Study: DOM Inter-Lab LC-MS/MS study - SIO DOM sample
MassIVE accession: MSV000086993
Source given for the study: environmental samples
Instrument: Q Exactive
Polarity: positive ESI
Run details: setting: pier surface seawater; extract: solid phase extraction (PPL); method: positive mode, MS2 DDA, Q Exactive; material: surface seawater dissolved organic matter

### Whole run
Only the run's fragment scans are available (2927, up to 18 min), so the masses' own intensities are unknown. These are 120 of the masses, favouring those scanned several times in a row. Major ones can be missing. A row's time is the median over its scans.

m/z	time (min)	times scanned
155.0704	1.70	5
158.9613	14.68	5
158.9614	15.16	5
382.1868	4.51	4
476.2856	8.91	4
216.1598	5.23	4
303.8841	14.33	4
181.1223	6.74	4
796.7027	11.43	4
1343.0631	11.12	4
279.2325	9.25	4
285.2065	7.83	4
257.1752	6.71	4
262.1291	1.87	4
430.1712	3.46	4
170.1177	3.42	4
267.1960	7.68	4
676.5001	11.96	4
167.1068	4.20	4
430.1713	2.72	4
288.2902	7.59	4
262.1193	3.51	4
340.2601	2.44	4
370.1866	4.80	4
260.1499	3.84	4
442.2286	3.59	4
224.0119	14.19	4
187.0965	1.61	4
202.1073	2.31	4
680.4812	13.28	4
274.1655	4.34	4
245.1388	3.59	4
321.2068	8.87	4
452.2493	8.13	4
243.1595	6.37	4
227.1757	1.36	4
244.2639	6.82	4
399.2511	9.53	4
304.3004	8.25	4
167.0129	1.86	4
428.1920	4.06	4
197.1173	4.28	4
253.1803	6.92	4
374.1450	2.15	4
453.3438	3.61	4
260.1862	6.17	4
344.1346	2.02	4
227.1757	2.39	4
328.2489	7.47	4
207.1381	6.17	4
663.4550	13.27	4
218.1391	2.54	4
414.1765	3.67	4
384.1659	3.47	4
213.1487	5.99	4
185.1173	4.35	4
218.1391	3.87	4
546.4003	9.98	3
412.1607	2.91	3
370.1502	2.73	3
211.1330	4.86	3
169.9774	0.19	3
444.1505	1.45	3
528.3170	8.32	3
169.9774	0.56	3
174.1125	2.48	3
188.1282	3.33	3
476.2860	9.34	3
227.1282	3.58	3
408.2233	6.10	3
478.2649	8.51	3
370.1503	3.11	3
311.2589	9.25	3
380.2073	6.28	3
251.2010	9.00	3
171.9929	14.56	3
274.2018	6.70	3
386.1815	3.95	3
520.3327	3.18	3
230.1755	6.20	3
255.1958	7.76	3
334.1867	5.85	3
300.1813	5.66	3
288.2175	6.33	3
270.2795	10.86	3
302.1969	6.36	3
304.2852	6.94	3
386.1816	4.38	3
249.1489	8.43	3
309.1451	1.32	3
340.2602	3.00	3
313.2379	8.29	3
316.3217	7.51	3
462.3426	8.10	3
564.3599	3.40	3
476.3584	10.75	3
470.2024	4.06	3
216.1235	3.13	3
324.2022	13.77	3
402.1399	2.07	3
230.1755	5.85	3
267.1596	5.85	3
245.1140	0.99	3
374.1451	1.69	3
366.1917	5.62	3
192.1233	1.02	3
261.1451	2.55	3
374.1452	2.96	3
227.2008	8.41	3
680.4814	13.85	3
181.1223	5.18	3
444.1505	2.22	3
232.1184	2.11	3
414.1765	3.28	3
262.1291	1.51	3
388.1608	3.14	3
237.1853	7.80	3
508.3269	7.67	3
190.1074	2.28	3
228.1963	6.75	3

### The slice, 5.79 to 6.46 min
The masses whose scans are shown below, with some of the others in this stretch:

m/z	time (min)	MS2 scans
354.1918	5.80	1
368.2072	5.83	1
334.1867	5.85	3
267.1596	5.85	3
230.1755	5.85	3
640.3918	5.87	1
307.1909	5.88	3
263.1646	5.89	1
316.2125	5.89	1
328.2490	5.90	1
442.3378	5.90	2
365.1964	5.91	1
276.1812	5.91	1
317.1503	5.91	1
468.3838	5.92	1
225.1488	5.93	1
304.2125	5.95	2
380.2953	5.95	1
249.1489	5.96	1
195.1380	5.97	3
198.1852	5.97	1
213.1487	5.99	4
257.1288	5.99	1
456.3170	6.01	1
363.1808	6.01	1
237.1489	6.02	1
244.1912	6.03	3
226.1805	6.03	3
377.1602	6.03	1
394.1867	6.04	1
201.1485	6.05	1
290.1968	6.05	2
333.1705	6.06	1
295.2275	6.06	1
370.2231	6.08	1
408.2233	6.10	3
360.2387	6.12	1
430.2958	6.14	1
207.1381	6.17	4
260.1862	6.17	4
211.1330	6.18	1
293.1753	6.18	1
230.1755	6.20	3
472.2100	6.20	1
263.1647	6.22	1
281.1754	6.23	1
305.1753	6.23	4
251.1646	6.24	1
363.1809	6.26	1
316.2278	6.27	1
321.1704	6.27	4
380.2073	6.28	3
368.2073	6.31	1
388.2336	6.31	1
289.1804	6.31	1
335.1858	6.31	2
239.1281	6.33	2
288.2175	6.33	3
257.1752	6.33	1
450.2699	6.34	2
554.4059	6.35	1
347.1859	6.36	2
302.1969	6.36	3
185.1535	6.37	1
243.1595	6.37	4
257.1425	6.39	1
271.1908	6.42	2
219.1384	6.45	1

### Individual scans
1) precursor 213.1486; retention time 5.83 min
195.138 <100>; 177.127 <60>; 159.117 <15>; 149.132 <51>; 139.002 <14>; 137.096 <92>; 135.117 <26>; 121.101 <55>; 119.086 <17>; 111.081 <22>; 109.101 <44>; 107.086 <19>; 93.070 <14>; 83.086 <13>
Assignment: Ion formula C12H21O3+; adduct and structure open.
Assigned peaks: m/z 83.086 C6H11+; m/z 93.070 C7H9+; m/z 107.086 C8H11+; m/z 109.101 C8H13+; m/z 111.081 C7H11O+; m/z 119.086 C9H11+; m/z 135.117 C10H15+ (loss of C2H6O3); m/z 137.096 C9H13O+ (loss of C3H8O2); m/z 149.132 C11H17+ (loss of CH2O2 + H2O); m/z 159.117 C12H15+ (loss of 3 H2O); m/z 177.127 C12H17O+ (loss of 2 H2O); m/z 195.138 C12H19O2+ (loss of H2O)

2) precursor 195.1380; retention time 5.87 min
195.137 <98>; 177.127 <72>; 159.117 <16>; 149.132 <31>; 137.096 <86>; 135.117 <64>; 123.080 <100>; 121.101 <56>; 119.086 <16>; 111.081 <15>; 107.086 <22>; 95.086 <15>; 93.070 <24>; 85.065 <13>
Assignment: Ion formula C12H19O2+; adduct and structure open.
Assigned peaks: m/z 85.065 C5H9O+; m/z 93.070 C7H9+; m/z 95.086 C7H11+; m/z 107.086 C8H11+ (loss of C4H8O2); m/z 111.081 C7H11O+ (loss of C5H8O); m/z 119.086 C9H11+ (loss of C3H8O2); m/z 135.117 C10H15+ (loss of C2H4O2); m/z 137.096 C9H13O+ (loss of C3H6O); m/z 149.132 C11H17+ (loss of CH2O2); m/z 159.117 C12H15+ (loss of 2 H2O); m/z 177.127 C12H17O+ (loss of H2O); m/z 195.137 precursor

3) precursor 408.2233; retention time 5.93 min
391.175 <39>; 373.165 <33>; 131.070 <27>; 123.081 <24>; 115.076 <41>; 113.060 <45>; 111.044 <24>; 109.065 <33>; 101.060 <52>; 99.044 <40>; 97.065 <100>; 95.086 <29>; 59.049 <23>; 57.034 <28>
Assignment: Likely formula C18H30O9 ([M+NH4]+, ion C18H34NO9+).
Assigned peaks: m/z 57.034 C3H5O+; m/z 59.049 C3H7O+; m/z 95.086 C7H11+; m/z 97.065 C6H9O+; m/z 99.044 C5H7O2+; m/z 101.060 C5H9O2+; m/z 109.065 C7H9O+; m/z 111.044 C6H7O2+; m/z 113.060 C6H9O2+; m/z 115.076 C6H11O2+; m/z 131.070 C6H11O3+

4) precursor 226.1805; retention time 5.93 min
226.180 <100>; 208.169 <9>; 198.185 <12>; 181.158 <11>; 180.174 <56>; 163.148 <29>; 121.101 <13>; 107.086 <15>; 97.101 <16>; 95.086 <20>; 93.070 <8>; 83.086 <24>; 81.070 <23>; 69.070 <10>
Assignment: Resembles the [M+H-H2O]+ spectrum of FA 13:1;O2 (m/z 227.1642); the precursor differs by +HN -O. Ion formula C13H24NO2+. Likely change: O replaced by NH (such as acid to amide). The scaffold is a hypothesis.
Assigned peaks: m/z 69.070 C5H9+; m/z 81.070 C6H9+; m/z 83.086 C6H11+; m/z 93.070 C7H9+; m/z 95.086 C7H11+; m/z 97.101 C7H13+; m/z 107.086 C8H11+; m/z 163.148 C12H19+ (loss of CH5NO2); m/z 180.174 C12H22N+ (loss of CH2O2); m/z 181.158 C12H21O+ (loss of CH3NO); m/z 226.180 precursor

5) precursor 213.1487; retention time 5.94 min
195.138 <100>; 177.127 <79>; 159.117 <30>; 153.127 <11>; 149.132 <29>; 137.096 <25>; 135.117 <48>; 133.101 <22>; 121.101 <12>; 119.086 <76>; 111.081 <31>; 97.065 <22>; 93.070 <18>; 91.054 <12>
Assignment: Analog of Loliolide (CC1(C)CC(O)CC2(C)OC(=O)C=C12); mass difference +16.0313, +CH4. Formula C12H20O3, [M+H]+. The scaffold is a hypothesis.
Assigned peaks: m/z 91.054 C7H7+; m/z 93.070 C7H9+; m/z 111.081 C7H11O+; m/z 119.086 C9H11+; m/z 133.101 C10H13+; m/z 135.117 C10H15+ (loss of C2H6O3); m/z 137.096 C9H13O+ (loss of C3H8O2); m/z 149.132 C11H17+ (loss of CH2O2 + H2O); m/z 153.127 C10H17O+ (loss of C2H4O2); m/z 159.117 C12H15+ (loss of 3 H2O); m/z 177.127 C12H17O+ (loss of 2 H2O); m/z 195.138 C12H19O2+ (loss of H2O)

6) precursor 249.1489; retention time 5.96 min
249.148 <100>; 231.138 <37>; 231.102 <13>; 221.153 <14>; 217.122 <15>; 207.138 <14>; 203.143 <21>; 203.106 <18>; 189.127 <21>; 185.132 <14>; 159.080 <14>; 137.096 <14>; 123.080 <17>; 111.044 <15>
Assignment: Ion formula C15H21O3+; adduct and structure open. Class: Prenol lipids.
Assigned peaks: m/z 111.044 C6H7O2+; m/z 137.096 C9H13O+; m/z 159.080 C11H11O+ (loss of C4H10O2); m/z 185.132 C14H17+ (loss of CH2O2 + H2O); m/z 189.127 C13H17O+ (loss of C2H4O2); m/z 203.106 C13H15O2+ (loss of C2H6O); m/z 203.143 C14H19O+ (loss of CH2O2); m/z 207.138 C13H19O2+ (loss of C2H2O); m/z 217.122 C14H17O2+ (loss of CH4O); m/z 221.153 C14H21O2+ (loss of CO); m/z 231.138 C15H19O2+ (loss of H2O); m/z 249.148 precursor

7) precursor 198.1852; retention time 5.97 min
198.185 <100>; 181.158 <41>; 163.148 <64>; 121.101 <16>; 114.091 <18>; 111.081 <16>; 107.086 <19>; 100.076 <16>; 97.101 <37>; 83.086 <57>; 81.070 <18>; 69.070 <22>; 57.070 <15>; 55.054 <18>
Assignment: Ion formula C12H24NO+; adduct and structure open.
Assigned peaks: m/z 55.054 C4H7+; m/z 57.070 C4H9+; m/z 69.070 C5H9+; m/z 81.070 C6H9+; m/z 83.086 C6H11+; m/z 97.101 C7H13+; m/z 100.076 C5H10NO+ (loss of C7H14); m/z 107.086 C8H11+; m/z 111.081 C7H11O+ (loss of C5H13N); m/z 114.091 C6H12NO+ (loss of C6H12); m/z 163.148 C12H19+ (loss of H2O + NH3); m/z 181.158 C12H21O+ (loss of NH3); m/z 198.185 precursor

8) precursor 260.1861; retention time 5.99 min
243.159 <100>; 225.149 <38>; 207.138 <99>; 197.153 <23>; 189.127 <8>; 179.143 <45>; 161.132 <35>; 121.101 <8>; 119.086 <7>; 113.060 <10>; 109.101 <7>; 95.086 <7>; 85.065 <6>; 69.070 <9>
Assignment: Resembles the [M+H]+ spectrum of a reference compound (NC(CCCCCC(=O)O)CCCCC(=O)O, m/z 246.1700); the precursor differs by +CH2. Ion C13H26NO4+, neutral C13H25NO4. Treat the relationship as a lead only.
Assigned peaks: m/z 69.070 C5H9+; m/z 85.065 C5H9O+; m/z 95.086 C7H11+; m/z 109.101 C8H13+; m/z 113.060 C6H9O2+; m/z 119.086 C9H11+; m/z 161.132 C12H17+; m/z 179.143 C12H19O+; m/z 189.127 C13H17O+; m/z 207.138 C13H19O2+ (loss of 2 H2O + NH3); m/z 225.149 C13H21O3+ (loss of H2O + NH3); m/z 243.159 C13H23O4+ (loss of NH3)

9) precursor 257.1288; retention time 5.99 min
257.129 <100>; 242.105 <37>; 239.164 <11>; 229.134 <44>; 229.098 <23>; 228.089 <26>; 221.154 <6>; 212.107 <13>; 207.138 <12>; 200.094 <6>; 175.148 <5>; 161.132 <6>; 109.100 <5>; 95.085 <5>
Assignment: Ion formula C15H17N2O2+; adduct and structure open.
Assigned peaks: m/z 161.132 C12H17+ (loss of C3N2O2); m/z 200.094 C12H12N2O+•; m/z 212.107 C14H14NO+ (loss of CH3NO); m/z 228.089 C13H12N2O2+•; m/z 229.098 C13H13N2O2+ (loss of C2H4); m/z 229.134 C14H17N2O+ (loss of CO); m/z 242.105 C14H14N2O2+•; m/z 257.129 precursor

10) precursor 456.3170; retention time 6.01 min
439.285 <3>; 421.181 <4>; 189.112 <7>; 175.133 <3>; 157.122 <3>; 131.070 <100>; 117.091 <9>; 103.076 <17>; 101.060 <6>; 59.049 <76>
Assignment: Likely formula C21H42O9 ([M+NH4]+, ion C21H46NO9+).
Structure candidates for C21H42O9 [M+NH4]+, most likely first: 0.15 CC(O)COC(C)COC(C)COC(C)COC(C)COC(C)COC(C)C(=O)O (in silico); 0.05 CC(O)COC(C)COC(C)COC(C)COC(C)COC(C)COCCC(=O)O; 0.80 not listed
Assigned peaks: m/z 59.049 C3H7O+; m/z 101.060 C5H9O2+; m/z 103.076 C5H11O2+; m/z 117.091 C6H13O2+; m/z 131.070 C6H11O3+; m/z 189.112 C9H17O4+

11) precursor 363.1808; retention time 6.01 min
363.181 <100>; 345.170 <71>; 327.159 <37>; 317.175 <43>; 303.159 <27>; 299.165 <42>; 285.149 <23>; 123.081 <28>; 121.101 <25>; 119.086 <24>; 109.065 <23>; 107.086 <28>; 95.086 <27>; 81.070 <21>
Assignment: Ion formula C20H27O6+; adduct and structure open.
Assigned peaks: m/z 81.070 C6H9+; m/z 95.086 C7H11+; m/z 107.086 C8H11+; m/z 109.065 C7H9O+; m/z 119.086 C9H11+; m/z 285.149 C18H21O3+ (loss of C2H6O3); m/z 299.165 C19H23O3+ (loss of CH2O2 + H2O); m/z 303.159 C18H23O4+ (loss of C2H4O2); m/z 317.175 C19H25O4+ (loss of CH2O2); m/z 327.159 C20H23O4+ (loss of 2 H2O); m/z 345.170 C20H25O5+ (loss of H2O); m/z 363.181 precursor

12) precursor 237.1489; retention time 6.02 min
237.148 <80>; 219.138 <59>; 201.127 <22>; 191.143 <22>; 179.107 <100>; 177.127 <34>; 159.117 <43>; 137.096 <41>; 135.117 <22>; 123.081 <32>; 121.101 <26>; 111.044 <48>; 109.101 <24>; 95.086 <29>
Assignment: Level 3: related to the [M+H-2H2O]+ ion of Dihydroartemisinin, CC1CCC2C(C)C(O)OC3OC4(C)CCC1C32OO4, with -C (-12.0000 Da). That gives C14H21O3+. Treat the relationship as a lead only.
Assigned peaks: m/z 95.086 C7H11+; m/z 109.101 C8H13+; m/z 135.117 C10H15+; m/z 137.096 C9H13O+; m/z 159.117 C12H15+ (loss of C2H6O3); m/z 177.127 C12H17O+ (loss of C2H4O2); m/z 179.107 C11H15O2+ (loss of C3H6O); m/z 191.143 C13H19O+ (loss of CH2O2); m/z 201.127 C14H17O+ (loss of 2 H2O); m/z 219.138 C14H19O2+ (loss of H2O); m/z 237.148 precursor

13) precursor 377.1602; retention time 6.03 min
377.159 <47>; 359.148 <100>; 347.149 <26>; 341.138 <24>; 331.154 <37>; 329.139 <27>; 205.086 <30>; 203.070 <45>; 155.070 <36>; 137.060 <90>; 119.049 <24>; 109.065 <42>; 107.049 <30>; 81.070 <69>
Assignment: Ion formula C20H25O7+; adduct and structure open.
Assigned peaks: m/z 81.070 C6H9+; m/z 107.049 C7H7O+; m/z 109.065 C7H9O+; m/z 119.049 C8H7O+; m/z 137.060 C8H9O2+; m/z 155.070 C8H11O3+; m/z 203.070 C12H11O3+; m/z 205.086 C12H13O3+; m/z 329.139 C19H21O5+ (loss of CH4O2); m/z 331.154 C19H23O5+ (loss of CH2O2); m/z 341.138 C20H21O5+ (loss of 2 H2O); m/z 347.149 C19H23O6+ (loss of CH2O); m/z 359.148 C20H23O6+ (loss of H2O); m/z 377.159 precursor

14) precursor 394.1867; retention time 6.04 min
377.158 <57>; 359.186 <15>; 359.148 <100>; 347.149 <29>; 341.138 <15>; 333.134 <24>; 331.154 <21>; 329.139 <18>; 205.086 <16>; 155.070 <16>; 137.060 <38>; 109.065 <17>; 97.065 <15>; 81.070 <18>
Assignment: Likely formula C20H24O7 ([M+NH4]+, ion C20H28NO7+).
Assigned peaks: m/z 81.070 C6H9+; m/z 97.065 C6H9O+; m/z 109.065 C7H9O+; m/z 137.060 C8H9O2+; m/z 155.070 C8H11O3+; m/z 205.086 C12H13O3+; m/z 329.139 C19H21O5+; m/z 331.154 C19H23O5+ (loss of CH5NO2); m/z 333.134 C18H21O6+ (loss of C2H7NO); m/z 341.138 C20H21O5+ (loss of 2 H2O + NH3); m/z 347.149 C19H23O6+ (loss of CH5NO); m/z 359.148 C20H23O6+ (loss of H2O + NH3)

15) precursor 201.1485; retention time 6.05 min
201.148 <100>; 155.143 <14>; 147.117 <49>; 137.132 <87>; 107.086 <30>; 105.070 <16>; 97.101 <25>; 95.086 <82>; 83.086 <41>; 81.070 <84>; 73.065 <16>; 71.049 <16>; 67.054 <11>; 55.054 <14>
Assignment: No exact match. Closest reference: Brassylic acid, O=C(O)CCCCCCCCCCCC(=O)O ([M+H-H2O]+ 227.1642), shifted by -26.0157 (-C2H2). Ion formula C11H21O3+. The scaffold is a hypothesis.
Assigned peaks: m/z 55.054 C4H7+; m/z 67.054 C5H7+; m/z 71.049 C4H7O+; m/z 73.065 C4H9O+; m/z 81.070 C6H9+; m/z 83.086 C6H11+; m/z 95.086 C7H11+; m/z 97.101 C7H13+; m/z 105.070 C8H9+; m/z 107.086 C8H11+; m/z 137.132 C10H17+ (loss of CH2O2 + H2O); m/z 147.117 C11H15+ (loss of 3 H2O); m/z 155.143 C10H19O+ (loss of CH2O2); m/z 201.148 precursor

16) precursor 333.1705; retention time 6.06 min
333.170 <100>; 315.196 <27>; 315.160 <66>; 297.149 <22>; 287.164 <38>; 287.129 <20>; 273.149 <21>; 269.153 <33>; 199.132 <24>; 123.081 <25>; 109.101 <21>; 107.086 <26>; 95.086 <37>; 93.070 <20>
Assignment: Ion formula C19H25O5+; adduct and structure open.
Assigned peaks: m/z 93.070 C7H9+; m/z 95.086 C7H11+; m/z 107.086 C8H11+; m/z 109.101 C8H13+; m/z 199.132 C11H19O3+; m/z 269.153 C18H21O2+ (loss of CH2O2 + H2O); m/z 273.149 C17H21O3+ (loss of C2H4O2); m/z 287.129 C17H19O4+ (loss of C2H6O); m/z 287.164 C18H23O3+ (loss of CH2O2); m/z 297.149 C19H21O3+ (loss of 2 H2O); m/z 315.160 C19H23O4+ (loss of H2O); m/z 333.170 precursor

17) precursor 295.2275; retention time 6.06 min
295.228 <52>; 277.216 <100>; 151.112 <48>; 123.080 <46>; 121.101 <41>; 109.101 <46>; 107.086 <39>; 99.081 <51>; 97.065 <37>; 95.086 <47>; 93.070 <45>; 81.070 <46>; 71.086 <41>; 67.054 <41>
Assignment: Ion formula C18H31O3+; adduct and structure open.
Assigned peaks: m/z 67.054 C5H7+; m/z 71.086 C5H11+; m/z 81.070 C6H9+; m/z 93.070 C7H9+; m/z 95.086 C7H11+; m/z 97.065 C6H9O+; m/z 99.081 C6H11O+; m/z 107.086 C8H11+; m/z 109.101 C8H13+; m/z 151.112 C10H15O+; m/z 277.216 C18H29O2+ (loss of H2O); m/z 295.228 precursor

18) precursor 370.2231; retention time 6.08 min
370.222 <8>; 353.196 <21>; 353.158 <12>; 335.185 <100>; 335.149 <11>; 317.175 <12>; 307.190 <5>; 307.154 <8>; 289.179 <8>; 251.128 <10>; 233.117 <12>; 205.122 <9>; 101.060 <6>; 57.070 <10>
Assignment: Likely formula C19H28O6 ([M+NH4]+, ion C19H32NO6+).
Assigned peaks: m/z 57.070 C4H9+; m/z 101.060 C5H9O2+; m/z 205.122 C13H17O2+; m/z 251.128 C14H19O4+; m/z 289.179 C18H25O3+; m/z 307.154 C17H23O5+; m/z 307.190 C18H27O4+ (loss of CH5NO2); m/z 317.175 C19H25O4+ (loss of 2 H2O + NH3); m/z 335.185 C19H27O5+ (loss of H2O + NH3); m/z 353.196 C19H29O6+ (loss of NH3); m/z 370.222 precursor

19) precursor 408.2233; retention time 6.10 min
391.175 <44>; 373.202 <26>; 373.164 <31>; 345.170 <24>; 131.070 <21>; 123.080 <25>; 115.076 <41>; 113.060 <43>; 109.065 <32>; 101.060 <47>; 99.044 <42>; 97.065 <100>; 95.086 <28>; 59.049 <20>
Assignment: Ion formula probably C18H34NO9+.
Assigned peaks: m/z 59.049 C3H7O+; m/z 95.086 C7H11+; m/z 97.065 C6H9O+; m/z 99.044 C5H7O2+; m/z 101.060 C5H9O2+; m/z 109.065 C7H9O+; m/z 113.060 C6H9O2+; m/z 115.076 C6H11O2+; m/z 131.070 C6H11O3+

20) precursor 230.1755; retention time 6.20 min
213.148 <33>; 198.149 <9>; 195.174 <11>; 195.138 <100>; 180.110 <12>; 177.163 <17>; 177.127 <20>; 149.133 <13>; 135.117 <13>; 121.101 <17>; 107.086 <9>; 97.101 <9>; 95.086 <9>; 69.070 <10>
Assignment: Ion formula C12H24NO3+; adduct and structure open.
Assigned peaks: m/z 69.070 C5H9+; m/z 95.086 C7H11+; m/z 97.101 C7H13+; m/z 107.086 C8H11+; m/z 135.117 C10H15+; m/z 149.133 C11H17+; m/z 177.127 C12H17O+ (loss of 2 H2O + NH3); m/z 195.138 C12H19O2+ (loss of H2O + NH3); m/z 198.149 C11H20NO2+ (loss of CH4O); m/z 213.148 C12H21O3+ (loss of NH3)

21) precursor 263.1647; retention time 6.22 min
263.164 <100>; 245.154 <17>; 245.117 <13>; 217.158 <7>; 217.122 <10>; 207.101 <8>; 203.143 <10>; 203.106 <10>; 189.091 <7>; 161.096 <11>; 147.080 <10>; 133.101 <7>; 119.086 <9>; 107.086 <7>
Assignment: Ion formula C16H23O3+; adduct and structure open.
Assigned peaks: m/z 107.086 C8H11+; m/z 119.086 C9H11+; m/z 133.101 C10H13+; m/z 147.080 C10H11O+; m/z 161.096 C11H13O+; m/z 189.091 C12H13O2+ (loss of C4H10O); m/z 203.106 C13H15O2+ (loss of C3H8O); m/z 203.143 C14H19O+ (loss of C2H4O2); m/z 207.101 C12H15O3+ (loss of C4H8); m/z 217.122 C14H17O2+ (loss of C2H6O); m/z 217.158 C15H21O+ (loss of CH2O2); m/z 245.154 C16H21O2+ (loss of H2O); m/z 263.164 precursor

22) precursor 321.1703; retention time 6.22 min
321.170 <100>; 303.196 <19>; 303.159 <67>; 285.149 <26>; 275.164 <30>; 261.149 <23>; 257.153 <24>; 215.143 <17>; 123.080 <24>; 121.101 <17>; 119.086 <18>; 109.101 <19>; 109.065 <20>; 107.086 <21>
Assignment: Ion formula C18H25O5+; adduct and structure open.
Assigned peaks: m/z 107.086 C8H11+; m/z 109.065 C7H9O+; m/z 109.101 C8H13+; m/z 119.086 C9H11+; m/z 215.143 C15H19O+; m/z 257.153 C17H21O2+ (loss of CH2O2 + H2O); m/z 261.149 C16H21O3+ (loss of C2H4O2); m/z 275.164 C17H23O3+ (loss of CH2O2); m/z 285.149 C18H21O3+ (loss of 2 H2O); m/z 303.159 C18H23O4+ (loss of H2O); m/z 321.170 precursor

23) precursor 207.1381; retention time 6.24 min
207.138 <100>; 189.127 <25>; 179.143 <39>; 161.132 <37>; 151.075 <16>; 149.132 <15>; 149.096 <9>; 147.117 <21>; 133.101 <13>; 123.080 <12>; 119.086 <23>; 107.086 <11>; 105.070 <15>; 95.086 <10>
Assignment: Ion formula C13H19O2+; adduct and structure open.
Assigned peaks: m/z 95.086 C7H11+; m/z 105.070 C8H9+; m/z 107.086 C8H11+; m/z 119.086 C9H11+ (loss of C4H8O2); m/z 133.101 C10H13+ (loss of C3H6O2); m/z 147.117 C11H15+ (loss of C2H4O2); m/z 149.096 C10H13O+ (loss of C3H6O); m/z 149.132 C11H17+ (loss of C2H2O2); m/z 151.075 C9H11O2+ (loss of C4H8); m/z 161.132 C12H17+ (loss of CH2O2); m/z 179.143 C12H19O+ (loss of CO); m/z 189.127 C13H17O+ (loss of H2O); m/z 207.138 precursor

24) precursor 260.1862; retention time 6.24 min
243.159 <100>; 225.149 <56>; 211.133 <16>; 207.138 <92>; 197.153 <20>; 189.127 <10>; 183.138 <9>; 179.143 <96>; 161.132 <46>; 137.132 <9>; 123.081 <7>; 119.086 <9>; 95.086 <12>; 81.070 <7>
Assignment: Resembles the [M+NH4]+ spectrum of Nephrosteranic acid (CCCCCCCCCCCC1OC(=O)C(C)C1C(=O)O, m/z 316.2482); the precursor differs by -C4H8. That gives C13H22O4 ([M+NH4]+). Treat the relationship as a lead only.
Assigned peaks: m/z 81.070 C6H9+; m/z 95.086 C7H11+; m/z 119.086 C9H11+; m/z 137.132 C10H17+; m/z 161.132 C12H17+; m/z 179.143 C12H19O+; m/z 189.127 C13H17O+; m/z 197.153 C12H21O2+ (loss of CH5NO2); m/z 207.138 C13H19O2+ (loss of 2 H2O + NH3); m/z 225.149 C13H21O3+ (loss of H2O + NH3); m/z 243.159 C13H23O4+ (loss of NH3)

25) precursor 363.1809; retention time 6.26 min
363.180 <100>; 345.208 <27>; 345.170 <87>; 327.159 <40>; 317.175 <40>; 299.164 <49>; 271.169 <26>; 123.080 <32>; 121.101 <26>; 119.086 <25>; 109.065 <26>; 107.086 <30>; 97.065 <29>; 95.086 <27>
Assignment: Ion formula C20H27O6+; adduct and structure open.
Assigned peaks: m/z 95.086 C7H11+; m/z 97.065 C6H9O+; m/z 107.086 C8H11+; m/z 109.065 C7H9O+; m/z 119.086 C9H11+; m/z 271.169 C18H23O2+ (loss of C2H4O4); m/z 299.164 C19H23O3+ (loss of CH2O2 + H2O); m/z 317.175 C19H25O4+ (loss of CH2O2); m/z 327.159 C20H23O4+ (loss of 2 H2O); m/z 345.170 C20H25O5+ (loss of H2O); m/z 363.180 precursor

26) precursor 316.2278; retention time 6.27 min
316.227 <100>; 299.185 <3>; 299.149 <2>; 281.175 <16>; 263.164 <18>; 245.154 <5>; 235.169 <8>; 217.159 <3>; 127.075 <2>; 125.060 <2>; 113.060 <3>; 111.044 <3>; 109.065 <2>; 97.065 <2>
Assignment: Ion formula probably C20H30NO2+.
Assigned peaks: m/z 97.065 C6H9O+; m/z 109.065 C7H9O+; m/z 111.044 C6H7O2+; m/z 113.060 C6H9O2+; m/z 125.060 C7H9O2+; m/z 127.075 C7H11O2+; m/z 217.159 C15H21O+ (loss of C5H9NO); m/z 235.169 C15H23O2+ (loss of C5H7N); m/z 245.154 C16H21O2+ (loss of C4H9N); m/z 316.227 precursor

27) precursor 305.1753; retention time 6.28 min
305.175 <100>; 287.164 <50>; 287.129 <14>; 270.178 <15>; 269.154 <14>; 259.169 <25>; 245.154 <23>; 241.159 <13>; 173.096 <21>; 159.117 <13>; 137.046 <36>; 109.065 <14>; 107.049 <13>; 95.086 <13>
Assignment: Ion formula C18H25O4+; adduct and structure open.
Assigned peaks: m/z 95.086 C7H11+; m/z 107.049 C7H7O+; m/z 109.065 C7H9O+; m/z 159.117 C12H15+; m/z 173.096 C12H13O+; m/z 241.159 C17H21O+ (loss of CH2O2 + H2O); m/z 245.154 C16H21O2+ (loss of C2H4O2); m/z 259.169 C17H23O2+ (loss of CH2O2); m/z 269.154 C18H21O2+ (loss of 2 H2O); m/z 287.164 C18H23O3+ (loss of H2O); m/z 305.175 precursor

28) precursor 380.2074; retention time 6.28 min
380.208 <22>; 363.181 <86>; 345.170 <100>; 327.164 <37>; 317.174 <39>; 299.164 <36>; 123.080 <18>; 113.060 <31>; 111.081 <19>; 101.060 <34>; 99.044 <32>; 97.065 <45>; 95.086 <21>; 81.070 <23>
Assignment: Likely formula C20H26O6 ([M+NH4]+, ion C20H30NO6+).
Assigned peaks: m/z 81.070 C6H9+; m/z 95.086 C7H11+; m/z 97.065 C6H9O+; m/z 99.044 C5H7O2+; m/z 101.060 C5H9O2+; m/z 111.081 C7H11O+; m/z 113.060 C6H9O2+; m/z 299.164 C19H23O3+; m/z 317.174 C19H25O4+ (loss of CH5NO2); m/z 345.170 C20H25O5+ (loss of H2O + NH3); m/z 363.181 C20H27O6+ (loss of NH3); m/z 380.208 precursor

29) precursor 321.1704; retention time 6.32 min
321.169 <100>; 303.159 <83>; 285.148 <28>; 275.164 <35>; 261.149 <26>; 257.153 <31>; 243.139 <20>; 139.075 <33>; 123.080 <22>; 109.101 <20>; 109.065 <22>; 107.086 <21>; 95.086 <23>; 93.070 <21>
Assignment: Ion formula C18H25O5+; adduct and structure open.
Assigned peaks: m/z 93.070 C7H9+; m/z 95.086 C7H11+; m/z 107.086 C8H11+; m/z 109.065 C7H9O+; m/z 109.101 C8H13+; m/z 139.075 C8H11O2+; m/z 243.139 C16H19O2+ (loss of C2H6O3); m/z 257.153 C17H21O2+ (loss of CH2O2 + H2O); m/z 261.149 C16H21O3+ (loss of C2H4O2); m/z 275.164 C17H23O3+ (loss of CH2O2); m/z 285.148 C18H21O3+ (loss of 2 H2O); m/z 303.159 C18H23O4+ (loss of H2O); m/z 321.169 precursor

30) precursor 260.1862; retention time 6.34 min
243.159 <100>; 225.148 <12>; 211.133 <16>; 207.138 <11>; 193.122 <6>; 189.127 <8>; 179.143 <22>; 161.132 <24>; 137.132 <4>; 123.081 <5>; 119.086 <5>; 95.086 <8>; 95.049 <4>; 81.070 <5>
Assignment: Likely formula C13H22O4 ([M+NH4]+, ion C13H26NO4+).
Assigned peaks: m/z 81.070 C6H9+; m/z 95.049 C6H7O+; m/z 95.086 C7H11+; m/z 119.086 C9H11+; m/z 137.132 C10H17+; m/z 161.132 C12H17+; m/z 179.143 C12H19O+; m/z 189.127 C13H17O+; m/z 193.122 C12H17O2+; m/z 207.138 C13H19O2+ (loss of 2 H2O + NH3); m/z 211.133 C12H19O3+; m/z 225.148 C13H21O3+ (loss of H2O + NH3); m/z 243.159 C13H23O4+ (loss of NH3)

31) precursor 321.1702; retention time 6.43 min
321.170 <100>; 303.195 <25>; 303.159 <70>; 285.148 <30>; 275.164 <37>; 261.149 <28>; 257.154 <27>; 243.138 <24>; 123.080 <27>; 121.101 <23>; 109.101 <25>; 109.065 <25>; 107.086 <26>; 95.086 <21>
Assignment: Likely formula C18H24O5 ([M+H]+, ion C18H25O5+).
Assigned peaks: m/z 95.086 C7H11+; m/z 107.086 C8H11+; m/z 109.065 C7H9O+; m/z 109.101 C8H13+; m/z 243.138 C16H19O2+ (loss of C2H6O3); m/z 257.154 C17H21O2+ (loss of CH2O2 + H2O); m/z 261.149 C16H21O3+ (loss of C2H4O2); m/z 275.164 C17H23O3+ (loss of CH2O2); m/z 285.148 C18H21O3+ (loss of 2 H2O); m/z 303.159 C18H23O4+ (loss of H2O); m/z 321.170 precursor

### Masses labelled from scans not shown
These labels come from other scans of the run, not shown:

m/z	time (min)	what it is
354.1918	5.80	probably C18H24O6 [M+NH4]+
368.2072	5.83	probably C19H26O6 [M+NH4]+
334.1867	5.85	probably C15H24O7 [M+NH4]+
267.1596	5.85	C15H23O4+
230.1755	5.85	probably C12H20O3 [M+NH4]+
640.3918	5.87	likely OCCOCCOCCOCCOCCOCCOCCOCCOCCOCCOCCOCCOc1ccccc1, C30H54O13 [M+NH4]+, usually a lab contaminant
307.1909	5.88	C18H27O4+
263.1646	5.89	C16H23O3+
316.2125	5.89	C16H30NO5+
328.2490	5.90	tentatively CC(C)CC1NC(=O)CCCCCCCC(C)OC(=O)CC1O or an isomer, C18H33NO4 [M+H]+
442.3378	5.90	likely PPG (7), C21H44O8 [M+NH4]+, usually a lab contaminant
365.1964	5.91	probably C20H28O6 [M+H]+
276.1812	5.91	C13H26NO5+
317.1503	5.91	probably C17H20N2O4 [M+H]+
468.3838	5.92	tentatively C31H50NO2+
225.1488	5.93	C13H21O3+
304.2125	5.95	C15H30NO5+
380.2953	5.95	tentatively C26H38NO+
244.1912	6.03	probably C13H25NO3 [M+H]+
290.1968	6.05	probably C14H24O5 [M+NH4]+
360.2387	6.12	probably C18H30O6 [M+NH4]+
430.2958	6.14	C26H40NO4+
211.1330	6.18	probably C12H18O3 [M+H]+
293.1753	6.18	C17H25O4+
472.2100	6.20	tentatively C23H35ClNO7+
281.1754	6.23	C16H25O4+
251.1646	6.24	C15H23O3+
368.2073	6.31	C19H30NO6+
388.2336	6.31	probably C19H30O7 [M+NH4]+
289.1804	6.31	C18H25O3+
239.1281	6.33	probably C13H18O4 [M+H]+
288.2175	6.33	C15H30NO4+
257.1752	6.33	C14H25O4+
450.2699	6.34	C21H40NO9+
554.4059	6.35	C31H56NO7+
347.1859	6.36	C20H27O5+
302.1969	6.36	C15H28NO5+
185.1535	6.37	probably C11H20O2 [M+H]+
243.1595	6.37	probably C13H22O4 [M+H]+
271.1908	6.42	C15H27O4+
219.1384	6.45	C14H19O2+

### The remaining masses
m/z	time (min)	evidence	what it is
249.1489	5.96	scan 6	C15H21O3+
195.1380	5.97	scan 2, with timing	probably [M+H-H2O]+ of the molecule that gives 213.1487 (C12H20O3)
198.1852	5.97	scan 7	C12H24NO+
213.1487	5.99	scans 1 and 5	probably C12H20O3 [M+H]+
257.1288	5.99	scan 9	C15H17N2O2+
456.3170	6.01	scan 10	probably C21H42O9 [M+NH4]+
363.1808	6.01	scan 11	C20H27O6+
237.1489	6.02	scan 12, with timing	probably [M+H-2H2O]+ of the molecule that gives 290.1968 (C14H24O5)
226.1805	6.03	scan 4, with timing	probably [M+H-H2O]+ of the molecule that gives 244.1912 (C13H25NO3)
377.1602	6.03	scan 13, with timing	probably [M+H]+ of the molecule that gives 394.1867 (C20H24O7)
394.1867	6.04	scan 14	probably C20H24O7 [M+NH4]+
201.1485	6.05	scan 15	C11H21O3+
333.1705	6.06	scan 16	C19H25O5+
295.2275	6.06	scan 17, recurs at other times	C18H31O3+ (perhaps background, or a peak's tail)
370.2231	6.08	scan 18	probably C19H28O6 [M+NH4]+
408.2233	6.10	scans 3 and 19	probably C18H30O9 [M+NH4]+
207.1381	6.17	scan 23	C13H19O2+
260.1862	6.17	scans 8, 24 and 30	probably C13H25NO4 [M+H]+
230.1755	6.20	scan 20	C12H24NO3+
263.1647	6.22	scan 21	C16H23O3+
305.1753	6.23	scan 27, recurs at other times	C18H25O4+ (perhaps background, or a peak's tail)
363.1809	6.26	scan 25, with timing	probably [M+H]+ of the molecule that gives 380.2073 (C20H26O6)
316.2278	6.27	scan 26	tentatively C20H30NO2+
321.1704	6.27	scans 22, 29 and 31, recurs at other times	probably C18H24O5 [M+H]+ (perhaps background, or a peak's tail)
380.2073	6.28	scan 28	probably C20H26O6 [M+NH4]+
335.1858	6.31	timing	probably [M+H-2H2O]+ of the molecule that gives 388.2336 (C19H30O7)
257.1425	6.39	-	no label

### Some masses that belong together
- At 5.99 min, 2 masses probably come from one molecule, C12H20O3: 213.1487 [M+H]+ and 195.1380 [M+H-H2O]+.
- At 6.03 min, 2 masses probably come from one molecule, C13H25NO3: 244.1912 [M+H]+ and 226.1805 [M+H-H2O]+.
- At 6.04 min, 2 masses probably come from one molecule, C20H24O7: 394.1867 [M+NH4]+ and 377.1602 [M+H]+.
- At 6.05 min, 2 masses probably come from one molecule, C14H24O5: 290.1968 [M+NH4]+ and 237.1489 [M+H-2H2O]+.
- At 6.28 min, 2 masses probably come from one molecule, C20H26O6: 380.2073 [M+NH4]+ and 363.1809 [M+H]+.
- At 6.31 min, 2 masses probably come from one molecule, C19H30O7: 388.2336 [M+NH4]+ and 335.1858 [M+H-2H2O]+.